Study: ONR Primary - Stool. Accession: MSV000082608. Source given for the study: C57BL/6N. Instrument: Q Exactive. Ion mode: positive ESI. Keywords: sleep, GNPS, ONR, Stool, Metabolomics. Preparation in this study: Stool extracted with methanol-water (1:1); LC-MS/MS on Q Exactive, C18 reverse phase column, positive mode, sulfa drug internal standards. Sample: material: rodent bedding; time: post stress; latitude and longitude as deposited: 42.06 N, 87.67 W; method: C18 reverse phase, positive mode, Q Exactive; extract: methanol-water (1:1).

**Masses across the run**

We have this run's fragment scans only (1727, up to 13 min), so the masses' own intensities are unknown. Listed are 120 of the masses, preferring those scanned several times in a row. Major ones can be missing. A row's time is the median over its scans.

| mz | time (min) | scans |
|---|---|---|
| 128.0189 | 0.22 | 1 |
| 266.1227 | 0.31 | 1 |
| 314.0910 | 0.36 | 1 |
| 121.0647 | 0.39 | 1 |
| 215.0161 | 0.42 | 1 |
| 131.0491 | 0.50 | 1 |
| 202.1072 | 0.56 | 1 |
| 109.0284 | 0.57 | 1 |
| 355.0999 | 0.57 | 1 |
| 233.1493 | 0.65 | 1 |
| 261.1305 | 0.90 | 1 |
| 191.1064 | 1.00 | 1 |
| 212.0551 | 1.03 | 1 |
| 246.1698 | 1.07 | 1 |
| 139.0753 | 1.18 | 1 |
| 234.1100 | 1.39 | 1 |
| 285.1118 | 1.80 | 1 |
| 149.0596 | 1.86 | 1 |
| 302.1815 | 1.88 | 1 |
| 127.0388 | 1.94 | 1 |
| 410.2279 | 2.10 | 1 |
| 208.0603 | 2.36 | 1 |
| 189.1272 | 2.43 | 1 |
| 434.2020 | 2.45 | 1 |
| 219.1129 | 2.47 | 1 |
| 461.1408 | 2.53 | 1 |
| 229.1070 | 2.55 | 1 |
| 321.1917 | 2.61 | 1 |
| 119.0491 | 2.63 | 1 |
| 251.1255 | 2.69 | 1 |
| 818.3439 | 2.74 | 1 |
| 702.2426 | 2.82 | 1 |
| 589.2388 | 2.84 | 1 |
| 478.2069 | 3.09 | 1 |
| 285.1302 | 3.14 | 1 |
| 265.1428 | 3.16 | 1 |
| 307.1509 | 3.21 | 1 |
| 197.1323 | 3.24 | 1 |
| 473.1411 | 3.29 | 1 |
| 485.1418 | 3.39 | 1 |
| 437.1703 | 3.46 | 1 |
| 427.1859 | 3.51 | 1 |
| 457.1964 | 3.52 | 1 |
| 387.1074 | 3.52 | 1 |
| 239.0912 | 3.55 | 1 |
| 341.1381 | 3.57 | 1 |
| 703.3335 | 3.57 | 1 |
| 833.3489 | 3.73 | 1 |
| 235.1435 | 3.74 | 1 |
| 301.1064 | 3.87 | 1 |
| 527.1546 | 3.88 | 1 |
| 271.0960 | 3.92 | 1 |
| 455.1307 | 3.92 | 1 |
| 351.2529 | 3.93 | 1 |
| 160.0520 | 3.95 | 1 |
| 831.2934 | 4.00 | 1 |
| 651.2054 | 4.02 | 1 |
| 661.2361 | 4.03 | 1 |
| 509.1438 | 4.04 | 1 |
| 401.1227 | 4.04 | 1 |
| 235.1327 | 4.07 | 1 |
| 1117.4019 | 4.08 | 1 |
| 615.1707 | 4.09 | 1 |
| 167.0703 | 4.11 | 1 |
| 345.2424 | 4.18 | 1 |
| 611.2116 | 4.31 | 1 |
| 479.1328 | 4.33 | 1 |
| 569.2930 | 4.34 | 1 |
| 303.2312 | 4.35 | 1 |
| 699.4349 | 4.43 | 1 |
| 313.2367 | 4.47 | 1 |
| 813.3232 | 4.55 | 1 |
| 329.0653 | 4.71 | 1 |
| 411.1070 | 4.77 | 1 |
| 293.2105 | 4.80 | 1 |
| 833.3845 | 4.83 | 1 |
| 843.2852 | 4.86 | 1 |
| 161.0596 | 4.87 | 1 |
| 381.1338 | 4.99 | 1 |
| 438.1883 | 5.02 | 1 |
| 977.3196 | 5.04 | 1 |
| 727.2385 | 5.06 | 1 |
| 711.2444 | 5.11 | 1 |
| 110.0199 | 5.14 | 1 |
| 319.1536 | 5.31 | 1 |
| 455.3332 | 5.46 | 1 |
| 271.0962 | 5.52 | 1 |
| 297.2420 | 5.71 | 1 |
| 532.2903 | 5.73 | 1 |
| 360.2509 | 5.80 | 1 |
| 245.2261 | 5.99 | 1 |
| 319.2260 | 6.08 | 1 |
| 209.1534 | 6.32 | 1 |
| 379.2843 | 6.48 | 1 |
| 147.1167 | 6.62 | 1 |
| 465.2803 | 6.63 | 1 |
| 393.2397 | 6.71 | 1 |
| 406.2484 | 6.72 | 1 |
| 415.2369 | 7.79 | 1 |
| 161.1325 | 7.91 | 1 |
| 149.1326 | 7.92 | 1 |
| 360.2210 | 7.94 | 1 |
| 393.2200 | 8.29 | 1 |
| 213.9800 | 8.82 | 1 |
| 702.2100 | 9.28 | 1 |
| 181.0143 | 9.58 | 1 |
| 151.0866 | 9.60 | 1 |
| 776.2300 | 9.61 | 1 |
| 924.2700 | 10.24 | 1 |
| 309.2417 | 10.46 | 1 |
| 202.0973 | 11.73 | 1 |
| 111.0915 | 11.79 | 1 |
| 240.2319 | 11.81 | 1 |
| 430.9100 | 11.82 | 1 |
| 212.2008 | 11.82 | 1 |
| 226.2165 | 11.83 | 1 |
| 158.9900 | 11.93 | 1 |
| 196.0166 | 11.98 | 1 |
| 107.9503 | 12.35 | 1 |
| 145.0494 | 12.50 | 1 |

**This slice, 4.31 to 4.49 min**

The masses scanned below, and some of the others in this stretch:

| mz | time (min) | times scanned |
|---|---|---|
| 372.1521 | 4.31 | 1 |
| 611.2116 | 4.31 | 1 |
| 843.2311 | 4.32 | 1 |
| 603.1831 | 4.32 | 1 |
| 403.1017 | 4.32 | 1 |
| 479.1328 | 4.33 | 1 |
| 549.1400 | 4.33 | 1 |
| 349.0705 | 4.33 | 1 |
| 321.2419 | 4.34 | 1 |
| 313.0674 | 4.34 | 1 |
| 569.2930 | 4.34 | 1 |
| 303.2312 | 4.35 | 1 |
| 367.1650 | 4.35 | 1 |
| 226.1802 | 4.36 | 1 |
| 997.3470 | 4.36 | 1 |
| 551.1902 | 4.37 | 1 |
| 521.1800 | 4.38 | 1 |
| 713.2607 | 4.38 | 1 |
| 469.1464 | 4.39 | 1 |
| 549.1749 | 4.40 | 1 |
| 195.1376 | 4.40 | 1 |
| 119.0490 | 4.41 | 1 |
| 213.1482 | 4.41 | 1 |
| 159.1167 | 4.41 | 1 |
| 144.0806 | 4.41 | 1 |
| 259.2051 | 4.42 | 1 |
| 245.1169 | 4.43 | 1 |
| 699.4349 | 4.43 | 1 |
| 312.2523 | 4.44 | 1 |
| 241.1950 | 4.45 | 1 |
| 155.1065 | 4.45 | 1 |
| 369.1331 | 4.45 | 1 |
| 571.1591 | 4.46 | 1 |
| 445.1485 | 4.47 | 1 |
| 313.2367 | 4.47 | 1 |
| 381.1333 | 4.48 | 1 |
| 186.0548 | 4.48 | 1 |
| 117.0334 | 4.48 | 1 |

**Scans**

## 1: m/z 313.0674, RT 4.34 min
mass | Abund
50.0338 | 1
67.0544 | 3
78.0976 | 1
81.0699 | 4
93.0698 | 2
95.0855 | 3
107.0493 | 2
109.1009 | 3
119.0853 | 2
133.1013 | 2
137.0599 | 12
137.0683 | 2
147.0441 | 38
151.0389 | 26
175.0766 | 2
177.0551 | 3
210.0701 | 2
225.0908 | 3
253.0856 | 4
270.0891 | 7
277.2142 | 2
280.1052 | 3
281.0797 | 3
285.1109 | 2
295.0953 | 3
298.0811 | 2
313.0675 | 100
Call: Fragments with one fitting formula: 137.0599 C8H9O2+, 119.0853 C9H11+, 109.1009 C8H13+, 95.0855 C7H11+, 93.0698 C7H9+, 81.0699 C6H9+, 67.0544 C5H7+. Formula candidates: C13H17N2O3S2+ 0.33; C10H18O9P+ 0.14.

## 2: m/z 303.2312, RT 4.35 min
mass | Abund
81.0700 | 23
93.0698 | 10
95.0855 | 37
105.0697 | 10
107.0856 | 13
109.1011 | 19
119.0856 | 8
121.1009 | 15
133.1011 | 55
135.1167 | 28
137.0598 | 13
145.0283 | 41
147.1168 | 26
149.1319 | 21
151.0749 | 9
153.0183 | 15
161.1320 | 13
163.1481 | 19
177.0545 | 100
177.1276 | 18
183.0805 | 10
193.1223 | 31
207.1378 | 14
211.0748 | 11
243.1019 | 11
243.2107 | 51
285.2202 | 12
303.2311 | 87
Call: Composition C20H31O2+; not identified further. Estimated probability 0.99.
Peak formulas, by exact mass: 81.0700 C6H9+ | 93.0698 C7H9+ | 95.0855 C7H11+ | 105.0697 C8H9+ | 107.0856 C8H11+ | 109.1011 C8H13+ | 119.0856 C9H11+ | 121.1009 C9H13+ | 133.1011 C10H13+ | 135.1167 C10H15+ | 137.0598 C8H9O2+ | 147.1168 C11H15+ | 149.1319 C11H17+ | 151.0749 C9H11O2+ | 161.1320 C12H17+ | 163.1481 C12H19+ | 177.1276 C12H17O+ | 193.1223 C12H17O2+ | 207.1378 C13H19O2+ | 243.2107 C18H27+ | 285.2202 C20H29O+ | 303.2311 C20H31O2+ precursor

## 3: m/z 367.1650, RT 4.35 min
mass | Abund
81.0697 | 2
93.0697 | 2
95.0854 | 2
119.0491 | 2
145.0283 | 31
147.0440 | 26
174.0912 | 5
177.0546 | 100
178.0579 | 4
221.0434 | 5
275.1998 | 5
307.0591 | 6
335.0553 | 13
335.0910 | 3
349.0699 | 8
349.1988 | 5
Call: [M+H]+ of C21H22N2O4; best candidate, uncertain: COc1ccc2[nH]cc(CCNC(=O)C=Cc3ccc(O)c(OC)c3)c2c1. Estimated probability 0.55.
Candidates for C21H22N2O4 [M+H]+, with the chance of each: COc1ccc2[nH]cc(CCNC(=O)C=Cc3ccc(O)c(OC)c3)c2c1, p=55% | something else, p=45%
Peak formulas, by exact mass: 145.0283 C9H5O2+ | 147.0440 C9H7O2+ | 174.0912 C11H12NO+ | 177.0546 C10H9O3+

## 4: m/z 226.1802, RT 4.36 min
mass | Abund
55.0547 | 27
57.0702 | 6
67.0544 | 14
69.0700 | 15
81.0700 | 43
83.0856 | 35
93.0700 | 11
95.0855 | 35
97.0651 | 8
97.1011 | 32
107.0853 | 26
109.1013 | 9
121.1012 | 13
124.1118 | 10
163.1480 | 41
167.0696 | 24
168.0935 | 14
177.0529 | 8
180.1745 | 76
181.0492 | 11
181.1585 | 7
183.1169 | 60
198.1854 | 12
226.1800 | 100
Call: Composition C13H24NO2+; not identified further. Estimated probability 1.00.
Peak formulas, by exact mass: 55.0547 C4H7+ | 57.0702 C4H9+ | 67.0544 C5H7+ | 69.0700 C5H9+ | 81.0700 C6H9+ | 83.0856 C6H11+ | 93.0700 C7H9+ | 95.0855 C7H11+ | 97.0651 C6H9O+ | 97.1011 C7H13+ | 107.0853 C8H11+ | 109.1013 C8H13+ | 121.1012 C9H13+ | 124.1118 C8H14N+ | 163.1480 C12H19+ | 180.1745 C12H22N+ | 181.1585 C12H21O+ | 198.1854 C12H24NO+ | 226.1800 C13H24NO2+ precursor

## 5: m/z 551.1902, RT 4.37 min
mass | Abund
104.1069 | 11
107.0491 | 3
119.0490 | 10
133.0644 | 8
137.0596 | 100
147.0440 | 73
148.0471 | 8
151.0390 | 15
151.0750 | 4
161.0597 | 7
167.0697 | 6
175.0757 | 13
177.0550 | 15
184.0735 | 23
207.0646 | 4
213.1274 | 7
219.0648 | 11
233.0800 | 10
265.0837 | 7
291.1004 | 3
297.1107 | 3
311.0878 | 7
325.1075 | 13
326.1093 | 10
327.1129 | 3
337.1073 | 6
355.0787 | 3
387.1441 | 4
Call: Likely formula C30H30O10 ([M+H]+, ion C30H31O10+). Estimated probability 0.94.
Peak formulas, by exact mass: 119.0490 C8H7O+ | 133.0644 C9H9O+ | 137.0596 C8H9O2+ | 147.0440 C9H7O2+ | 151.0390 C8H7O3+ | 161.0597 C10H9O2+ | 167.0697 C9H11O3+ | 175.0757 C11H11O2+ | 177.0550 C10H9O3+ | 213.1274 C15H17O+ | 219.0648 C12H11O4+ | 233.0800 C13H13O4+ | 325.1075 C19H17O5+ | 337.1073 C20H17O5+

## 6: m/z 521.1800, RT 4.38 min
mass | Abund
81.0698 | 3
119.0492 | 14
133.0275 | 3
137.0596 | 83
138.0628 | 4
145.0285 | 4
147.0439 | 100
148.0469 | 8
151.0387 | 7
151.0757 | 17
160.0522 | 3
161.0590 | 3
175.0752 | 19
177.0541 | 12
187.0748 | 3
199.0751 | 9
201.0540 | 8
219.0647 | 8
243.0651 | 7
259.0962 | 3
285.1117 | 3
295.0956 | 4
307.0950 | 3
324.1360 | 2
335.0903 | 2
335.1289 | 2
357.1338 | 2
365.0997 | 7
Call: Likely formula C29H28O9 ([M+H]+, ion C29H29O9+). Estimated probability 0.95.
Peak formulas, by exact mass: 119.0492 C8H7O+ | 137.0596 C8H9O2+ | 145.0285 C9H5O2+ | 147.0439 C9H7O2+ | 151.0387 C8H7O3+ | 151.0757 C9H11O2+ | 175.0752 C11H11O2+ | 177.0541 C10H9O3+ | 199.0751 C13H11O2+ | 201.0540 C12H9O3+ | 219.0647 C12H11O4+ | 243.0651 C14H11O4+

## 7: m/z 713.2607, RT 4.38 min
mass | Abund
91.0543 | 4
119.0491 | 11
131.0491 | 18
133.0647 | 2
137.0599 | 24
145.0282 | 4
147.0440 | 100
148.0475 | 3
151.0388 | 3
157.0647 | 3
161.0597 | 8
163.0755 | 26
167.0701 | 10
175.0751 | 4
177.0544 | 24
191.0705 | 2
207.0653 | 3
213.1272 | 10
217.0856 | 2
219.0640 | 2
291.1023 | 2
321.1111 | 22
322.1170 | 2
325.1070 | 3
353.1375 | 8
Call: Fragments with one fitting formula: 137.0599 C8H9O2+. Formula candidates: C40H41O12+ 0.14.

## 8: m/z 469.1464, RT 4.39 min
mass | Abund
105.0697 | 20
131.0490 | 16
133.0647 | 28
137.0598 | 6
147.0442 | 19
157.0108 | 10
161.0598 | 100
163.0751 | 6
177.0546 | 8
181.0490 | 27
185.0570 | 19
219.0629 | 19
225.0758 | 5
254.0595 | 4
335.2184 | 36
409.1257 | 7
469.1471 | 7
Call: Tentative composition C23H26NaO9+. Another ion of the same compound would help confirm this. Estimated probability 0.82.
Peak formulas, by exact mass: 105.0697 C8H9+ | 131.0490 C9H7O+ | 133.0647 C9H9O+ | 137.0598 C8H9O2+ | 147.0442 C9H7O2+ | 157.0108 C4H6NaO5+ | 161.0598 C10H9O2+ | 163.0751 C10H11O2+ | 177.0546 C10H9O3+ | 181.0490 C9H9O4+ | 185.0570 C10H10NaO2+ | 219.0629 C10H12NaO4+ | 225.0758 C11H13O5+ | 409.1257 C21H22NaO7+ | 469.1471 C23H26NaO9+ precursor

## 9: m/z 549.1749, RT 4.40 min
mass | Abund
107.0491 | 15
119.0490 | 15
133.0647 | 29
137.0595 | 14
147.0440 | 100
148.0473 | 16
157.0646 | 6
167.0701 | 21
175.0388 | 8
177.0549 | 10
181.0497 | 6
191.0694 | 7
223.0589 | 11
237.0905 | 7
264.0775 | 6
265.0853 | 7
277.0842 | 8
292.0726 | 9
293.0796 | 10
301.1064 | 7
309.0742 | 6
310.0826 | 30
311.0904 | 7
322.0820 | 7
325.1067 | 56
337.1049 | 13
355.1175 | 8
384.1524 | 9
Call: Likely formula C30H28O10 ([M+H]+, ion C30H29O10+). Estimated probability 0.86.
Peak formulas, by exact mass: 107.0491 C7H7O+ | 119.0490 C8H7O+ | 133.0647 C9H9O+ | 137.0595 C8H9O2+ | 147.0440 C9H7O2+ | 157.0646 C11H9O+ | 167.0701 C9H11O3+ | 175.0388 C10H7O3+ | 177.0549 C10H9O3+ | 181.0497 C9H9O4+ | 191.0694 C11H11O3+ | 237.0905 C16H13O2+ | 265.0853 C17H13O3+ | 301.1064 C17H17O5+ | 310.0826 C18H14O5+• | 311.0904 C18H15O5+ | 325.1067 C19H17O5+ | 355.1175 C20H19O6+

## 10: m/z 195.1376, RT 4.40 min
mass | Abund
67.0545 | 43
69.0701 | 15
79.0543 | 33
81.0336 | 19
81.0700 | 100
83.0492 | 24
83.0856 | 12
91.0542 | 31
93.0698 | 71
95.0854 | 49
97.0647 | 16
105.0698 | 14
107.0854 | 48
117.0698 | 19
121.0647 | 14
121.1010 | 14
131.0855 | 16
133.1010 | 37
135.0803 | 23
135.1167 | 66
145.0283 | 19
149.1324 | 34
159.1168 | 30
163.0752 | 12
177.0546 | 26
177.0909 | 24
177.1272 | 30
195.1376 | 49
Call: Composition C12H19O2+; not identified further. Estimated probability 1.00.
Peak formulas, by exact mass: 67.0545 C5H7+ | 69.0701 C5H9+ | 79.0543 C6H7+ | 81.0336 C5H5O+ | 81.0700 C6H9+ | 83.0492 C5H7O+ | 83.0856 C6H11+ | 91.0542 C7H7+ | 93.0698 C7H9+ | 95.0854 C7H11+ | 97.0647 C6H9O+ | 105.0698 C8H9+ | 107.0854 C8H11+ | 117.0698 C9H9+ | 121.0647 C8H9O+ | 121.1010 C9H13+ | 131.0855 C10H11+ | 133.1010 C10H13+ | 135.0803 C9H11O+ | 135.1167 C10H15+ | 149.1324 C11H17+ | 159.1168 C12H15+ | 177.1272 C12H17O+ | 195.1376 C12H19O2+ precursor

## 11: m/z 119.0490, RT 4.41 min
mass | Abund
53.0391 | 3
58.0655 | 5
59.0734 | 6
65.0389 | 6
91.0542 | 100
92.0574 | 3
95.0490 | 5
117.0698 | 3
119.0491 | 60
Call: Composition C8H7O+; not identified further. Estimated probability 0.99.
Peak formulas, by exact mass: 65.0389 C5H5+ | 91.0542 C7H7+ | 119.0491 C8H7O+ precursor

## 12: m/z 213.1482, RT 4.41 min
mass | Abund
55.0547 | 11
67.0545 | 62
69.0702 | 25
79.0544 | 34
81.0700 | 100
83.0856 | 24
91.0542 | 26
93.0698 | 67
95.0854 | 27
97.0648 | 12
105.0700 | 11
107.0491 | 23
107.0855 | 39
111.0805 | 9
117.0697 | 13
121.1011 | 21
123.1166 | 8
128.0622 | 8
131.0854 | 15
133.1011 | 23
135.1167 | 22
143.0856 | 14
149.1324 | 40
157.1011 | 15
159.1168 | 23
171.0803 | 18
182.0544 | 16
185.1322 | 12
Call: Composition C12H21O3+; not identified further. Estimated probability 1.00.
Peak formulas, by exact mass: 55.0547 C4H7+ | 67.0545 C5H7+ | 69.0702 C5H9+ | 79.0544 C6H7+ | 81.0700 C6H9+ | 83.0856 C6H11+ | 91.0542 C7H7+ | 93.0698 C7H9+ | 95.0854 C7H11+ | 97.0648 C6H9O+ | 105.0700 C8H9+ | 107.0491 C7H7O+ | 107.0855 C8H11+ | 111.0805 C7H11O+ | 117.0697 C9H9+ | 121.1011 C9H13+ | 123.1166 C9H15+ | 131.0854 C10H11+ | 133.1011 C10H13+ | 135.1167 C10H15+ | 143.0856 C11H11+ | 149.1324 C11H17+ | 159.1168 C12H15+

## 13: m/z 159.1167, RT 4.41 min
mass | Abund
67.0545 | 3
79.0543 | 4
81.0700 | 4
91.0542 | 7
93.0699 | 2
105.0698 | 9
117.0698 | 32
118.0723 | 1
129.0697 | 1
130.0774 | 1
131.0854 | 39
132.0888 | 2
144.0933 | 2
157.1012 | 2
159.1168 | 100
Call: Composition C12H15+; not identified further. Estimated probability 1.00.
Peak formulas, by exact mass: 67.0545 C5H7+ | 79.0543 C6H7+ | 81.0700 C6H9+ | 91.0542 C7H7+ | 93.0699 C7H9+ | 105.0698 C8H9+ | 117.0698 C9H9+ | 131.0854 C10H11+ | 159.1168 C12H15+ precursor

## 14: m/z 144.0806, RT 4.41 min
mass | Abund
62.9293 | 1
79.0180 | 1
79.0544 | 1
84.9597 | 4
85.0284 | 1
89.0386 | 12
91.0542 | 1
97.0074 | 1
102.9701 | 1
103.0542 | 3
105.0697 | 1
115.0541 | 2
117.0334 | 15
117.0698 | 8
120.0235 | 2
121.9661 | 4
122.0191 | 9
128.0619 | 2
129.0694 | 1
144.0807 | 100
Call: Tentative composition C10H10N+.

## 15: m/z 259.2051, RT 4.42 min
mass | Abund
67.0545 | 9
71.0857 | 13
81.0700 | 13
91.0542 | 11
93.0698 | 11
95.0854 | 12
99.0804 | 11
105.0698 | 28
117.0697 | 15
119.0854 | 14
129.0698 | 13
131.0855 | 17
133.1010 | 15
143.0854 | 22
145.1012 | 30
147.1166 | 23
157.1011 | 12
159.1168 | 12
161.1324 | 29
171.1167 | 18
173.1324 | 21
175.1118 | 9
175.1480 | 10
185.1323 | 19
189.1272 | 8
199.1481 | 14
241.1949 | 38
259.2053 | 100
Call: Composition C18H27O+; not identified further. Estimated probability 1.00. Class: Fatty Acyls.
Peak formulas, by exact mass: 67.0545 C5H7+ | 71.0857 C5H11+ | 81.0700 C6H9+ | 91.0542 C7H7+ | 93.0698 C7H9+ | 95.0854 C7H11+ | 99.0804 C6H11O+ | 105.0698 C8H9+ | 117.0697 C9H9+ | 119.0854 C9H11+ | 129.0698 C10H9+ | 131.0855 C10H11+ | 133.1010 C10H13+ | 143.0854 C11H11+ | 145.1012 C11H13+ | 147.1166 C11H15+ | 157.1011 C12H13+ | 159.1168 C12H15+ | 161.1324 C12H17+ | 171.1167 C13H15+ | 173.1324 C13H17+ | 175.1118 C12H15O+ | 175.1480 C13H19+ | 185.1323 C14H17+ | 189.1272 C13H17O+ | 199.1481 C15H19+ | 241.1949 C18H25+ | 259.2053 C18H27O+ precursor

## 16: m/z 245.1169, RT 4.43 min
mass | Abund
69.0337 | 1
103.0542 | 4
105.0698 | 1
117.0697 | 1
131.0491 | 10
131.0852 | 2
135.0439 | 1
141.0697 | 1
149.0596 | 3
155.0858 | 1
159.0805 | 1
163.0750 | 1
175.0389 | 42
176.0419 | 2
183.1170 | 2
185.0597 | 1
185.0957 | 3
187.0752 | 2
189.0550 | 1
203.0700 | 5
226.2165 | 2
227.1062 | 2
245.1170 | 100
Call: Composition C15H17O3+; not identified further. Estimated probability 1.00.
Peak formulas, by exact mass: 103.0542 C8H7+ | 131.0491 C9H7O+ | 149.0596 C9H9O2+ | 175.0389 C10H7O3+ | 183.1170 C14H15+ | 185.0957 C13H13O+ | 203.0700 C12H11O3+ | 227.1062 C15H15O2+ | 245.1170 C15H17O3+ precursor

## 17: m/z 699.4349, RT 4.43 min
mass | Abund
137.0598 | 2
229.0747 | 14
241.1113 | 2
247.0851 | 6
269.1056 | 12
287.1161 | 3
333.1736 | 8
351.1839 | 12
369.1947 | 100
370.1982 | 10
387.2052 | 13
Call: Formula candidates: C39H65NaO7P+ 0.19.

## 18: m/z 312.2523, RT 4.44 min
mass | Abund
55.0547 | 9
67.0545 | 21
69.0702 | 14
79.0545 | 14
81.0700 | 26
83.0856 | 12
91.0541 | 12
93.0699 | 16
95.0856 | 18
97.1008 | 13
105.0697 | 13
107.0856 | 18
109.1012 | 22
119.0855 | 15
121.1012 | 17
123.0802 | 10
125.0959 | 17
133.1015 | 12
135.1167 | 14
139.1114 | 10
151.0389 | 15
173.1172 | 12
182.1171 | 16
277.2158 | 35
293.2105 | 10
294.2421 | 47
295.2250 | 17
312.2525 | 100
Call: Composition C18H34NO3+; not identified further. Estimated probability 0.96.
Peak formulas, by exact mass: 55.0547 C4H7+ | 67.0545 C5H7+ | 69.0702 C5H9+ | 79.0545 C6H7+ | 81.0700 C6H9+ | 83.0856 C6H11+ | 91.0541 C7H7+ | 93.0699 C7H9+ | 95.0856 C7H11+ | 97.1008 C7H13+ | 105.0697 C8H9+ | 107.0856 C8H11+ | 109.1012 C8H13+ | 119.0855 C9H11+ | 121.1012 C9H13+ | 123.0802 C8H11O+ | 125.0959 C8H13O+ | 133.1015 C10H13+ | 135.1167 C10H15+ | 139.1114 C9H15O+ | 173.1172 C9H17O3+ | 182.1171 C10H16NO2+ | 277.2158 C18H29O2+ | 294.2421 C18H32NO2+ | 312.2525 C18H34NO3+ precursor

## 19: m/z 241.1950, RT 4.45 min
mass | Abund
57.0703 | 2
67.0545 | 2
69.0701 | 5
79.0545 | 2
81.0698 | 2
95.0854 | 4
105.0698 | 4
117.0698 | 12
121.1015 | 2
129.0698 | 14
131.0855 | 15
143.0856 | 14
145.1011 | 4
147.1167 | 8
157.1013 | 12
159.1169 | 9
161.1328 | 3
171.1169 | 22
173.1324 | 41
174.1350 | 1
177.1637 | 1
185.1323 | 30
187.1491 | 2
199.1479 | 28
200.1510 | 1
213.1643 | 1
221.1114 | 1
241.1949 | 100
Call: Composition C18H25+; not identified further. Estimated probability 0.99.
Peak formulas, by exact mass: 57.0703 C4H9+ | 69.0701 C5H9+ | 81.0698 C6H9+ | 95.0854 C7H11+ | 105.0698 C8H9+ | 117.0698 C9H9+ | 121.1015 C9H13+ | 129.0698 C10H9+ | 131.0855 C10H11+ | 143.0856 C11H11+ | 145.1011 C11H13+ | 147.1167 C11H15+ | 157.1013 C12H13+ | 159.1169 C12H15+ | 161.1328 C12H17+ | 171.1169 C13H15+ | 173.1324 C13H17+ | 185.1323 C14H17+ | 199.1479 C15H19+ | 241.1949 C18H25+ precursor

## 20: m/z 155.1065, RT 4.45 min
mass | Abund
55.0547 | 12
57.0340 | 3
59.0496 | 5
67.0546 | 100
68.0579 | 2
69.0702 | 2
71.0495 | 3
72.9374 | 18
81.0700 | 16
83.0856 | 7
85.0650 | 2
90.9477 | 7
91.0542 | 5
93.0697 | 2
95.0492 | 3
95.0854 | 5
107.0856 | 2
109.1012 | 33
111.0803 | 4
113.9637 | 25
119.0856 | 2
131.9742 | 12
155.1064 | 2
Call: Composition C9H15O2+; not identified further. Estimated probability 1.00.
Peak formulas, by exact mass: 55.0547 C4H7+ | 59.0496 C3H7O+ | 67.0546 C5H7+ | 81.0700 C6H9+ | 83.0856 C6H11+ | 91.0542 C7H7+ | 95.0854 C7H11+ | 109.1012 C8H13+ | 111.0803 C7H11O+ | 155.1064 C9H15O2+ precursor

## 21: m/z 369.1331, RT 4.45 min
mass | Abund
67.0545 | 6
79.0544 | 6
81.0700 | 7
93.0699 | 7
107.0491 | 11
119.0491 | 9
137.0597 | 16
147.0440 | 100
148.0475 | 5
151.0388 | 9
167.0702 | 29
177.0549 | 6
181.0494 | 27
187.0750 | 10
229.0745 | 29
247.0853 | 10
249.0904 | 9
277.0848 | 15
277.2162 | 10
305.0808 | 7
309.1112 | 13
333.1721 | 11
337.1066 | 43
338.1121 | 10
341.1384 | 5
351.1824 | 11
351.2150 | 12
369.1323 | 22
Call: Tentative composition C21H21O6+. Estimated probability 0.78.
Peak formulas, by exact mass: 67.0545 C5H7+ | 79.0544 C6H7+ | 81.0700 C6H9+ | 93.0699 C7H9+ | 107.0491 C7H7O+ | 119.0491 C8H7O+ | 137.0597 C8H9O2+ | 147.0440 C9H7O2+ | 151.0388 C8H7O3+ | 167.0702 C9H11O3+ | 177.0549 C10H9O3+ | 181.0494 C9H9O4+ | 187.0750 C12H11O2+ | 249.0904 C17H13O2+ | 277.0848 C18H13O3+ | 305.0808 C19H13O4+ | 309.1112 C19H17O4+ | 337.1066 C20H17O5+ | 341.1384 C20H21O5+ | 369.1323 C21H21O6+ precursor

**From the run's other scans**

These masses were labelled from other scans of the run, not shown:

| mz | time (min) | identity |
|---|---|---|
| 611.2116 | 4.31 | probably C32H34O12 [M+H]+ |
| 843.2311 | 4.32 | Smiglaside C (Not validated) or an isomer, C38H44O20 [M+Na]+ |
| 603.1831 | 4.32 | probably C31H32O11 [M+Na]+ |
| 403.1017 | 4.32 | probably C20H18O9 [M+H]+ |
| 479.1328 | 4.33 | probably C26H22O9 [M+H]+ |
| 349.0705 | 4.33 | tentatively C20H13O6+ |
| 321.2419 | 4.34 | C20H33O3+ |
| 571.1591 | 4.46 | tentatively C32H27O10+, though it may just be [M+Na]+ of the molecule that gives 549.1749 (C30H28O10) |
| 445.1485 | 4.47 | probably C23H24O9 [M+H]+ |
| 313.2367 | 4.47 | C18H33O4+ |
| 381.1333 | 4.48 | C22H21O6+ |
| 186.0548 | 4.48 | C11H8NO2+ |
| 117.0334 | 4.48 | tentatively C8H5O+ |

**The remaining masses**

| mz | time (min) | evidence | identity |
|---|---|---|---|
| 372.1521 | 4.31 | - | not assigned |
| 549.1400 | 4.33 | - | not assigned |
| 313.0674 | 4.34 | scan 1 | not assigned |
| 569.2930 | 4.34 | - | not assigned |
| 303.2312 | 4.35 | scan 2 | C20H31O2+ |
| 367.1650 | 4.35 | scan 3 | tentatively COc1ccc2[nH]cc(CCNC(=O)C=Cc3ccc(O)c(OC)c3)c2c1, C21H22N2O4 [M+H]+ |
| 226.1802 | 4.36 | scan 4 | C13H24NO2+ |
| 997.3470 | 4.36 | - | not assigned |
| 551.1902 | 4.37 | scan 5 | probably C30H30O10 [M+H]+ |
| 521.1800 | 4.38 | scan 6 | probably C29H28O9 [M+H]+ |
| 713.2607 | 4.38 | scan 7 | not assigned |
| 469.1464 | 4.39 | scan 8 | tentatively C23H26NaO9+ |
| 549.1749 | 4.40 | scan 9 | probably C30H28O10 [M+H]+ |
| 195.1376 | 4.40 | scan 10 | C12H19O2+ |
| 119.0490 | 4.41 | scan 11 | C8H7O+ |
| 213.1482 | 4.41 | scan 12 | C12H21O3+ |
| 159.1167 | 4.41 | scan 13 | C12H15+ |
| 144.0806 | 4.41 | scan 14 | tentatively C10H10N+ |
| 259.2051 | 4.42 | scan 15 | C18H27O+ |
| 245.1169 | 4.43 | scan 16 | C15H17O3+ |
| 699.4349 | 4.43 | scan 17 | not assigned |
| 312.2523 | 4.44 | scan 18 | C18H34NO3+ |
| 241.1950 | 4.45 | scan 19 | C18H25+ |
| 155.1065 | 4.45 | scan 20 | C9H15O2+ |
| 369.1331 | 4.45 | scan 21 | tentatively C21H21O6+ |